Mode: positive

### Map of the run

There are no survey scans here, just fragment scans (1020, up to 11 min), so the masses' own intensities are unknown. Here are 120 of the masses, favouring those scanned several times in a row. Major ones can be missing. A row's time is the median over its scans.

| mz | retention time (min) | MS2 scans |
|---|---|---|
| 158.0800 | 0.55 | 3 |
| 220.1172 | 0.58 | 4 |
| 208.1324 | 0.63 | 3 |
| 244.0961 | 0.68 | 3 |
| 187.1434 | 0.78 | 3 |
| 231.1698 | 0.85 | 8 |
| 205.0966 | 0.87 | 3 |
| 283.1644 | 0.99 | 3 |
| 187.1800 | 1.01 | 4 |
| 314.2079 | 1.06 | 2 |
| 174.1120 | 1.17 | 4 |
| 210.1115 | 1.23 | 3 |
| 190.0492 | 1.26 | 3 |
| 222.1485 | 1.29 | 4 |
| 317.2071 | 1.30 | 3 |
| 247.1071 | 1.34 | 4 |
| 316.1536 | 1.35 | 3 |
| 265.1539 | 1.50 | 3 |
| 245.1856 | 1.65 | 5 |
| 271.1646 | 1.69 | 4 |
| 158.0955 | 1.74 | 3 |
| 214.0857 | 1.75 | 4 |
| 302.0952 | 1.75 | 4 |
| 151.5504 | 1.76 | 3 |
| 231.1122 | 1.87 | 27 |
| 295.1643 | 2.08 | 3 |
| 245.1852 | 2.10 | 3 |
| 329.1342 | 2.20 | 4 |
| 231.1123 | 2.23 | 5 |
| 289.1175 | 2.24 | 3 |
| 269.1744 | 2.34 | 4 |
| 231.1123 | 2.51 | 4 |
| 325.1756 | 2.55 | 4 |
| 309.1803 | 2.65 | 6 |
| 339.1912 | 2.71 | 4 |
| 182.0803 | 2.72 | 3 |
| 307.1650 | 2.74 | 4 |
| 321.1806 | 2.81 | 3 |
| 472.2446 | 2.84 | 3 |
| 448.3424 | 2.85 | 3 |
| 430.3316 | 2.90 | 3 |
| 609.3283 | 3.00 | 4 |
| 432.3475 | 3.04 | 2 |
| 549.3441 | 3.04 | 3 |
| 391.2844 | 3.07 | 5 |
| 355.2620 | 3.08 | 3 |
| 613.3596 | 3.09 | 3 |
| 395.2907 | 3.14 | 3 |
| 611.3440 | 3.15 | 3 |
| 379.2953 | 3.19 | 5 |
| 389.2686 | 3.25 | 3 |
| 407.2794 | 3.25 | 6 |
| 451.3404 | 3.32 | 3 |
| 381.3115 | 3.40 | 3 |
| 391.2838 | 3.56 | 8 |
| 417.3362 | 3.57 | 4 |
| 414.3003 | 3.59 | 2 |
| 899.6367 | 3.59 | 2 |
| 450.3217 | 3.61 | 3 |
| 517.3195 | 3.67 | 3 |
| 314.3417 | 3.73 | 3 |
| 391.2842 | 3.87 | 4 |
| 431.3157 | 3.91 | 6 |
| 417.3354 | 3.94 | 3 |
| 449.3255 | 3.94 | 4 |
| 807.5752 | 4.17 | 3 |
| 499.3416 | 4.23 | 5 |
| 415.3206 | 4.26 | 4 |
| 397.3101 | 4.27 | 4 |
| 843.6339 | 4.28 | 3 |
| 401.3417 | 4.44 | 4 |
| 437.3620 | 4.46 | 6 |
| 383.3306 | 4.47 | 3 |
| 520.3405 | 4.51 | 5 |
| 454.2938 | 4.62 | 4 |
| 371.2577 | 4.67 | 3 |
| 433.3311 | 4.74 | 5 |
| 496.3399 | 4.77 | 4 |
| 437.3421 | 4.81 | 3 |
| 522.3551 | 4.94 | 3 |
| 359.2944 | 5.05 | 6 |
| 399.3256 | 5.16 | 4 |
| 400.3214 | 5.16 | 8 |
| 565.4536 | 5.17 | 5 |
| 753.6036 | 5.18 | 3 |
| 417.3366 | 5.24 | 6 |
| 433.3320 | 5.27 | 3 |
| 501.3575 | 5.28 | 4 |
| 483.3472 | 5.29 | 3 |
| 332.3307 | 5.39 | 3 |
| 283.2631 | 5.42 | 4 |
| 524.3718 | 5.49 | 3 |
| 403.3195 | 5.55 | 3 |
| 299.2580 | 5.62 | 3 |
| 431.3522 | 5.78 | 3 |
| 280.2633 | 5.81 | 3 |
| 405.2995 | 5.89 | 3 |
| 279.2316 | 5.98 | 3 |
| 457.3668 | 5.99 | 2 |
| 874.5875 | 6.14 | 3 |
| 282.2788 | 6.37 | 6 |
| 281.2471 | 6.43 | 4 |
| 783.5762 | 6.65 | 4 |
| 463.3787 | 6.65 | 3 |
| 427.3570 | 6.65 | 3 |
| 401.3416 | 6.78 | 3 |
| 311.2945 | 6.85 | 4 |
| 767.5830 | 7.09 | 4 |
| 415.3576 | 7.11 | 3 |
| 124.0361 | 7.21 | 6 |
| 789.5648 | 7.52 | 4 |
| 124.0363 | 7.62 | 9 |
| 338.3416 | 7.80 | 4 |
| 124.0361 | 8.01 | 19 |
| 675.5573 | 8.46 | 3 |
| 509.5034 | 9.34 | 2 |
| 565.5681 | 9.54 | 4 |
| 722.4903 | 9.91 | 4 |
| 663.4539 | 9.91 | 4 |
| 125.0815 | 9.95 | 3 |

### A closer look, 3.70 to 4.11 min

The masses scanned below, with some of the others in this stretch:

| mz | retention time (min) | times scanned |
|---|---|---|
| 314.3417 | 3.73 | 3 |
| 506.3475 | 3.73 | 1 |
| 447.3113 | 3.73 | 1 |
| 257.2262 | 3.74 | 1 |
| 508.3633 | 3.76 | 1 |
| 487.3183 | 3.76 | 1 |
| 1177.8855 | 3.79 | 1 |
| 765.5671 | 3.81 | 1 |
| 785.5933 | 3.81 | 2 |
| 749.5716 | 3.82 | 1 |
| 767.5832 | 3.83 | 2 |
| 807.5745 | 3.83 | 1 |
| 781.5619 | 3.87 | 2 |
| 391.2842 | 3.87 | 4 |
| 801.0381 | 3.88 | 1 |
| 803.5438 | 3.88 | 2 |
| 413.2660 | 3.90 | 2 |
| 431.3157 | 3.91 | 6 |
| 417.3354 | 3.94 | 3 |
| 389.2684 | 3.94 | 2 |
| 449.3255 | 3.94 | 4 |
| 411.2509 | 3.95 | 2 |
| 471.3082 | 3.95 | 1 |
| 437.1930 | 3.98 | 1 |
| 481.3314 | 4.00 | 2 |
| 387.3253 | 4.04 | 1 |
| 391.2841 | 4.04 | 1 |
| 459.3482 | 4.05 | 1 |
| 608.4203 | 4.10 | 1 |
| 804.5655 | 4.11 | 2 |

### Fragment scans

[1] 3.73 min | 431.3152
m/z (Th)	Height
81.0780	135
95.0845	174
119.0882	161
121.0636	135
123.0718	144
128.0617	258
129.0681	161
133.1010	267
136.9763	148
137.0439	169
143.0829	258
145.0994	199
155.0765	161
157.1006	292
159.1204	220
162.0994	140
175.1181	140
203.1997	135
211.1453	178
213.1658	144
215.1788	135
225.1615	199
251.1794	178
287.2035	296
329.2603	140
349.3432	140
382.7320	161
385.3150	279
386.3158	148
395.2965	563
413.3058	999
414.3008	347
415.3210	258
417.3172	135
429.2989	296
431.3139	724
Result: Ion formula C27H43O4+; adduct and structure open.

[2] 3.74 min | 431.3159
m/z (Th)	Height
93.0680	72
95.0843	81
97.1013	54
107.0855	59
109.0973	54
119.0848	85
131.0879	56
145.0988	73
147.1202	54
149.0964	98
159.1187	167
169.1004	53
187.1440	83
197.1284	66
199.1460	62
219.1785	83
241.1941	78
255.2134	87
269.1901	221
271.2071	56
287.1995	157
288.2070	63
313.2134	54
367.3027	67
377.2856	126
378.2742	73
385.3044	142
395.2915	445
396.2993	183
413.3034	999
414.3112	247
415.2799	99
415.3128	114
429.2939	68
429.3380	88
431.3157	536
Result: Ion formula C27H43O4+; adduct and structure open. Confidence 1.00.
Peak assignments: 431.3157 C27H43O4+ (precursor) | 414.3112 C27H42O3+• | 413.3034 C27H41O3+ | 396.2993 C27H40O2+• | 395.2915 C27H39O2+ | 313.2134 C21H29O2+ | 287.1995 C19H27O2+ | 269.1901 C19H25O+ | 241.1941 C18H25+ | 169.1004 C13H13+ | 149.0964 C10H13O+ | 119.0848 C9H11+ | 107.0855 C8H11+ | 97.1013 C7H13+ | 95.0843 C7H11+

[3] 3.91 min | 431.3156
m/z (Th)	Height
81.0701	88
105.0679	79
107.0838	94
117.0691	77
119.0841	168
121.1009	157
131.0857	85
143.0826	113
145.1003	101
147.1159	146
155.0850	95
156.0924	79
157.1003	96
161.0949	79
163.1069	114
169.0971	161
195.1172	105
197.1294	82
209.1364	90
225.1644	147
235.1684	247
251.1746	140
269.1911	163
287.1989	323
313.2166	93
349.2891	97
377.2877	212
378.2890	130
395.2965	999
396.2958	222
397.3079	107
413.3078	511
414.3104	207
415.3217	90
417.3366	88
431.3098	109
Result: Ion formula C27H43O4+; adduct and structure open. This scan alone may not settle the call.

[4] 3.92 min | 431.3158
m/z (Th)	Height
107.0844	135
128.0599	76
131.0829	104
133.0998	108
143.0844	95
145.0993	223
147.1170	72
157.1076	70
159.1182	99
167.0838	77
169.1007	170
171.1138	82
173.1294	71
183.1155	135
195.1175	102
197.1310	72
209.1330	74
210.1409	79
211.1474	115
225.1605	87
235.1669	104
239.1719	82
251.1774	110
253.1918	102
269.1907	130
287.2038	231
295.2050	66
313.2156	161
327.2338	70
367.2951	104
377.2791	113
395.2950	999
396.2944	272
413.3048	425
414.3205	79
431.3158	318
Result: Ion formula C27H43O4+; adduct and structure open. This scan alone may not settle the call. Confidence 0.97.
Peak assignments: 431.3158 C27H43O4+ (precursor) | 413.3048 C27H41O3+ | 395.2950 C27H39O2+ | 313.2156 C21H29O2+ | 211.1474 C16H19+ | 197.1310 C15H17+ | 183.1155 C14H15+ | 169.1007 C13H13+ | 147.1170 C11H15+ | 143.0844 C11H11+ | 133.0998 C10H13+ | 107.0844 C8H11+

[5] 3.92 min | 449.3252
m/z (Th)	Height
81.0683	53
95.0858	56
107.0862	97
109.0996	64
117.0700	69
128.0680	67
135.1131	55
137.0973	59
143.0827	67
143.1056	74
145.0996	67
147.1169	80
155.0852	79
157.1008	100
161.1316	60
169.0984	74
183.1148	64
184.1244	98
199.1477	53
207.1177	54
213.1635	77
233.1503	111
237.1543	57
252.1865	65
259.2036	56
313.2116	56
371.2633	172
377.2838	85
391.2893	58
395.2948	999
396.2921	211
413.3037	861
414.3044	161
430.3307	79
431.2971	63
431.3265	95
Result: C27H45O5+; most likely C27H44O5 as [M+H]+. No structure assigned. Confidence 0.78.
Peak assignments: 413.3037 C27H41O3+ | 395.2948 C27H39O2+ | 377.2838 C27H37O+ | 259.2036 C18H27O+ | 213.1635 C16H21+ | 199.1477 C15H19+ | 161.1316 C12H17+ | 157.1008 C12H13+ | 155.0852 C12H11+ | 147.1169 C11H15+ | 143.1056 C8H15O2+ | 117.0700 C9H9+ | 107.0862 C8H11+ | 95.0858 C7H11+

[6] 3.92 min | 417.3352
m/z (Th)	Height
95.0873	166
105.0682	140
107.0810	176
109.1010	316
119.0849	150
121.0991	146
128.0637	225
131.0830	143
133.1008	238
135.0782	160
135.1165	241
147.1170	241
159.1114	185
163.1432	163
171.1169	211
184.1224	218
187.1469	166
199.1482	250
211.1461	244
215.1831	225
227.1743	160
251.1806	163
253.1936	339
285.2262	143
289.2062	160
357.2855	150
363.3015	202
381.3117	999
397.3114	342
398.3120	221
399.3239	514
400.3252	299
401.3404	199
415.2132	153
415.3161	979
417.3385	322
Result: Ion formula C27H45O3+; adduct and structure open. Much of the strong signal is not assigned to this ion.

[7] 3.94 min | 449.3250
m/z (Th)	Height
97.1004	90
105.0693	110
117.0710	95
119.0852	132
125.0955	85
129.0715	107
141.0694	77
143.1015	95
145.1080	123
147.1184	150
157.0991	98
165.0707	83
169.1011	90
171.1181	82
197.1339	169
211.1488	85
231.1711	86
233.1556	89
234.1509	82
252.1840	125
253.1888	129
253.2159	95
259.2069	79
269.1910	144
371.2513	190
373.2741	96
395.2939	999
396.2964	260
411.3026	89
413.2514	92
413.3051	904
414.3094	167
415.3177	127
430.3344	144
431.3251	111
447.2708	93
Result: Ion formula C27H45O5+; adduct and structure open. Confidence 0.97. Class: Steroids and steroid derivatives.
Peak assignments: 413.3051 C27H41O3+ | 395.2939 C27H39O2+ | 373.2741 C24H37O3+ | 253.2159 C16H29O2+ | 169.1011 C13H13+ | 141.0694 C11H9+ | 125.0955 C8H13O+ | 119.0852 C9H11+ | 105.0693 C8H9+ | 97.1004 C7H13+

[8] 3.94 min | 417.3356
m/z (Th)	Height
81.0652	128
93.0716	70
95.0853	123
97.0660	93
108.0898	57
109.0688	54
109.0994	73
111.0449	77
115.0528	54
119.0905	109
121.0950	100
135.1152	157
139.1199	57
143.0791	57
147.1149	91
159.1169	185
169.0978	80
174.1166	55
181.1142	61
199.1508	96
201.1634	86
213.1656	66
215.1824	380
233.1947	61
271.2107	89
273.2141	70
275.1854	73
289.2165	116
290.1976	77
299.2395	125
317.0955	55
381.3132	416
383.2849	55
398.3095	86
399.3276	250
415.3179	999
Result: Ion formula C27H45O3+; adduct and structure open.

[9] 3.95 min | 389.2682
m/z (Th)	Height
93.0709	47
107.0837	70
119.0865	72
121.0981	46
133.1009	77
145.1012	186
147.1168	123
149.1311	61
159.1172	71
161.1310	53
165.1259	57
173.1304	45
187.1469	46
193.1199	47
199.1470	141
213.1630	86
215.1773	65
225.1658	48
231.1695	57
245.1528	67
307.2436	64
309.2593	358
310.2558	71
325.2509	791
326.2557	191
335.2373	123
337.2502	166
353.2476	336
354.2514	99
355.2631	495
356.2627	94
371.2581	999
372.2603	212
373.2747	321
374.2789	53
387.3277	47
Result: Ion formula C24H37O4+; adduct and structure open. Confidence 1.00.
Peak assignments: 371.2581 C24H35O3+ | 353.2476 C24H33O2+ | 335.2373 C24H31O+ | 325.2509 C23H33O+ | 245.1528 C16H21O2+ | 213.1630 C16H21+ | 199.1470 C15H19+ | 187.1469 C14H19+ | 165.1259 C11H17O+ | 161.1310 C12H17+ | 159.1172 C12H15+ | 149.1311 C11H17+ | 147.1168 C11H15+ | 145.1012 C11H13+ | 133.1009 C10H13+

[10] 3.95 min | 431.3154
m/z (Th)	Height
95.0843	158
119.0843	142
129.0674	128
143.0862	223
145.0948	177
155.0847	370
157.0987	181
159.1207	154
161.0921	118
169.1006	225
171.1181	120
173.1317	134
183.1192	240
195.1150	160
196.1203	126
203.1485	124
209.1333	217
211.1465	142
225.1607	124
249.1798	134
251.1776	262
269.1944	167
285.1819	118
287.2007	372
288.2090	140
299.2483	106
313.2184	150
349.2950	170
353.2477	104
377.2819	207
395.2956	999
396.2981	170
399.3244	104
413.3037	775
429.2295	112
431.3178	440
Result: Comes out with scan 5, and together they fit one molecule, C27H44O5, as [M+H]+ there and [M+H-H2O]+ here. That would make the ion C27H43O4+.

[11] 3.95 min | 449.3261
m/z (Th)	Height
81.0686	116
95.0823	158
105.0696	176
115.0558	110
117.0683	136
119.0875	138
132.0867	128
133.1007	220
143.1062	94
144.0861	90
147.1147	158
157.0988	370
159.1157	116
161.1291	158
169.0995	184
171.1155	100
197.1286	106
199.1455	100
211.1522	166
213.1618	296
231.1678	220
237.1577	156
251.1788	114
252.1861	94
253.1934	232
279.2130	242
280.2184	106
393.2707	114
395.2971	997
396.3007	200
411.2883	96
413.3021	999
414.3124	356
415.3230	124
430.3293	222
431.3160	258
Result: Ion formula C27H45O5+; adduct and structure open.

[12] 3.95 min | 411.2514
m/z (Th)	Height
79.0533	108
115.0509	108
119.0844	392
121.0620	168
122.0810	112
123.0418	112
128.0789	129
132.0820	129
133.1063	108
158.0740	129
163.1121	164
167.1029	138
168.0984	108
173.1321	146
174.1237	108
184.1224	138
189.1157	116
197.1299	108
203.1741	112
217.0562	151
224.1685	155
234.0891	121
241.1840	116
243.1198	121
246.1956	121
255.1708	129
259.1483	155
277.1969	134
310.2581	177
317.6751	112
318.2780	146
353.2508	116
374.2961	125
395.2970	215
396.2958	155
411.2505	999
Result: Tentative composition C24H36NaO4+. This scan alone may not settle the call.

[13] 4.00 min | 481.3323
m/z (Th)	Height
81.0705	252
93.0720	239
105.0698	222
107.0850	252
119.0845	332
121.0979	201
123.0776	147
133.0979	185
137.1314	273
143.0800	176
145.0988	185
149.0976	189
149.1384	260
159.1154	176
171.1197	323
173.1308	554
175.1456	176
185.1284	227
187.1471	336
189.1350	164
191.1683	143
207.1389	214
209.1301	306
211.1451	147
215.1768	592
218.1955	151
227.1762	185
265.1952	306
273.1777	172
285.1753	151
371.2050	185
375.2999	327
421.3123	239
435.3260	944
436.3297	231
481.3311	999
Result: Tentative composition C31H45O4+. This ion alone may not settle the call.

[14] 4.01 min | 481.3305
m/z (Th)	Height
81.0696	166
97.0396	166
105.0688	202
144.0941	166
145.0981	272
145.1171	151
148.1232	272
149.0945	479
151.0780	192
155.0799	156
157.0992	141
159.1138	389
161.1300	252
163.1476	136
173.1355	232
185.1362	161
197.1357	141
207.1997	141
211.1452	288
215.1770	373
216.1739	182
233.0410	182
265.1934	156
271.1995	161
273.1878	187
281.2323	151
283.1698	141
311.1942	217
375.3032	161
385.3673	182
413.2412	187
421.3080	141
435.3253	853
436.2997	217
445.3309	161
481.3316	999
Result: Ion formula C31H45O4+; adduct and structure open. This ion alone may not settle the call. Much of the strong signal is not assigned to this ion.

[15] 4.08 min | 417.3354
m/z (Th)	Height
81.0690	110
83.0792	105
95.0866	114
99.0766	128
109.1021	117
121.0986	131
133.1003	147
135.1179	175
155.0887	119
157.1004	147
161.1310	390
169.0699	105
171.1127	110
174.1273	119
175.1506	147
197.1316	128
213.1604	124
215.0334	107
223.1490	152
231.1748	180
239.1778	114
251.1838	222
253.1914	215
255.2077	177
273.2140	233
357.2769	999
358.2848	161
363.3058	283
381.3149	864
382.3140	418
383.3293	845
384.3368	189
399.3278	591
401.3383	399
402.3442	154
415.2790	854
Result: Losses from the precursor: 2 H2O to 381.3149. Fragments with one fitting formula: 174.1273 C12H16N+, 157.1004 C12H13+, 133.1003 C10H13+, 81.0690 C6H9+. No confident formula. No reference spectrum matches.

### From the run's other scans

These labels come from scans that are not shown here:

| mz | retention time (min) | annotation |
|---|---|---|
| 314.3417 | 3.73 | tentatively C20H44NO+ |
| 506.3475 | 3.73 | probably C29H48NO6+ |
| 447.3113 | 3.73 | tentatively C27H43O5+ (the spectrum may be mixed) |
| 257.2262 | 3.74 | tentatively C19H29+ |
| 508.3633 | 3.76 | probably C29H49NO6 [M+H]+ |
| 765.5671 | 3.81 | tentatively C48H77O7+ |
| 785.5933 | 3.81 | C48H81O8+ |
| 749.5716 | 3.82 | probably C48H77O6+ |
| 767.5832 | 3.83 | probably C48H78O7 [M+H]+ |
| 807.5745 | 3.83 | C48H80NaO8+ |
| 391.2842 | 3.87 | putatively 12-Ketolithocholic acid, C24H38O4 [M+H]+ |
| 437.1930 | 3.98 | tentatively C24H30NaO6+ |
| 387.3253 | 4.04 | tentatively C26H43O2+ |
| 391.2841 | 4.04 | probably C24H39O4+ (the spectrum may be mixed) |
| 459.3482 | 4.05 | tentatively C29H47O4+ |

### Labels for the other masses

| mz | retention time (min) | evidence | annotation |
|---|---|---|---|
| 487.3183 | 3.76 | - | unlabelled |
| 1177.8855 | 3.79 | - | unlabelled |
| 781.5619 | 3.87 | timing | probably [2M+H]+ of the molecule that gives 391.2842 (putatively 12-Ketolithocholic acid) |
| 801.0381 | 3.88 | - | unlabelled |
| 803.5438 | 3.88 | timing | probably [2M+Na]+ of the molecule that gives 391.2842 (putatively 12-Ketolithocholic acid) |
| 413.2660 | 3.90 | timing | probably [M+Na]+ of the molecule that gives 391.2842 (putatively 12-Ketolithocholic acid) |
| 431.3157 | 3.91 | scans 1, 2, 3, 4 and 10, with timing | probably [M+H-H2O]+ of the molecule that gives 449.3255 (C27H44O5) |
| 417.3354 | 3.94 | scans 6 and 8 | probably C27H45O3+ (the spectrum may be mixed) |
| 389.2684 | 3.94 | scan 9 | C24H37O4+ |
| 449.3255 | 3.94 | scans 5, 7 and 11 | probably C27H44O5 [M+H]+ |
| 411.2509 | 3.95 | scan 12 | tentatively C24H36NaO4+ |
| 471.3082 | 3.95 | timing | probably [M+Na]+ of the molecule that gives 449.3255 (C27H44O5) |
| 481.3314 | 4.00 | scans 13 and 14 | tentatively C31H45O4+ |
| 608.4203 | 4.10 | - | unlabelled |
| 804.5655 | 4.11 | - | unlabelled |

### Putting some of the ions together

- At 3.87 min, 4 masses probably come from one molecule, putatively 12-Ketolithocholic acid (C24H38O4): 391.2842 [M+H]+, 413.2660 [M+Na]+, 781.5619 [2M+H]+ and 803.5438 [2M+Na]+.
- At 3.94 min, 3 masses probably come from one molecule, C27H44O5: 449.3255 [M+H]+, 471.3082 [M+Na]+ and 431.3157 [M+H-H2O]+.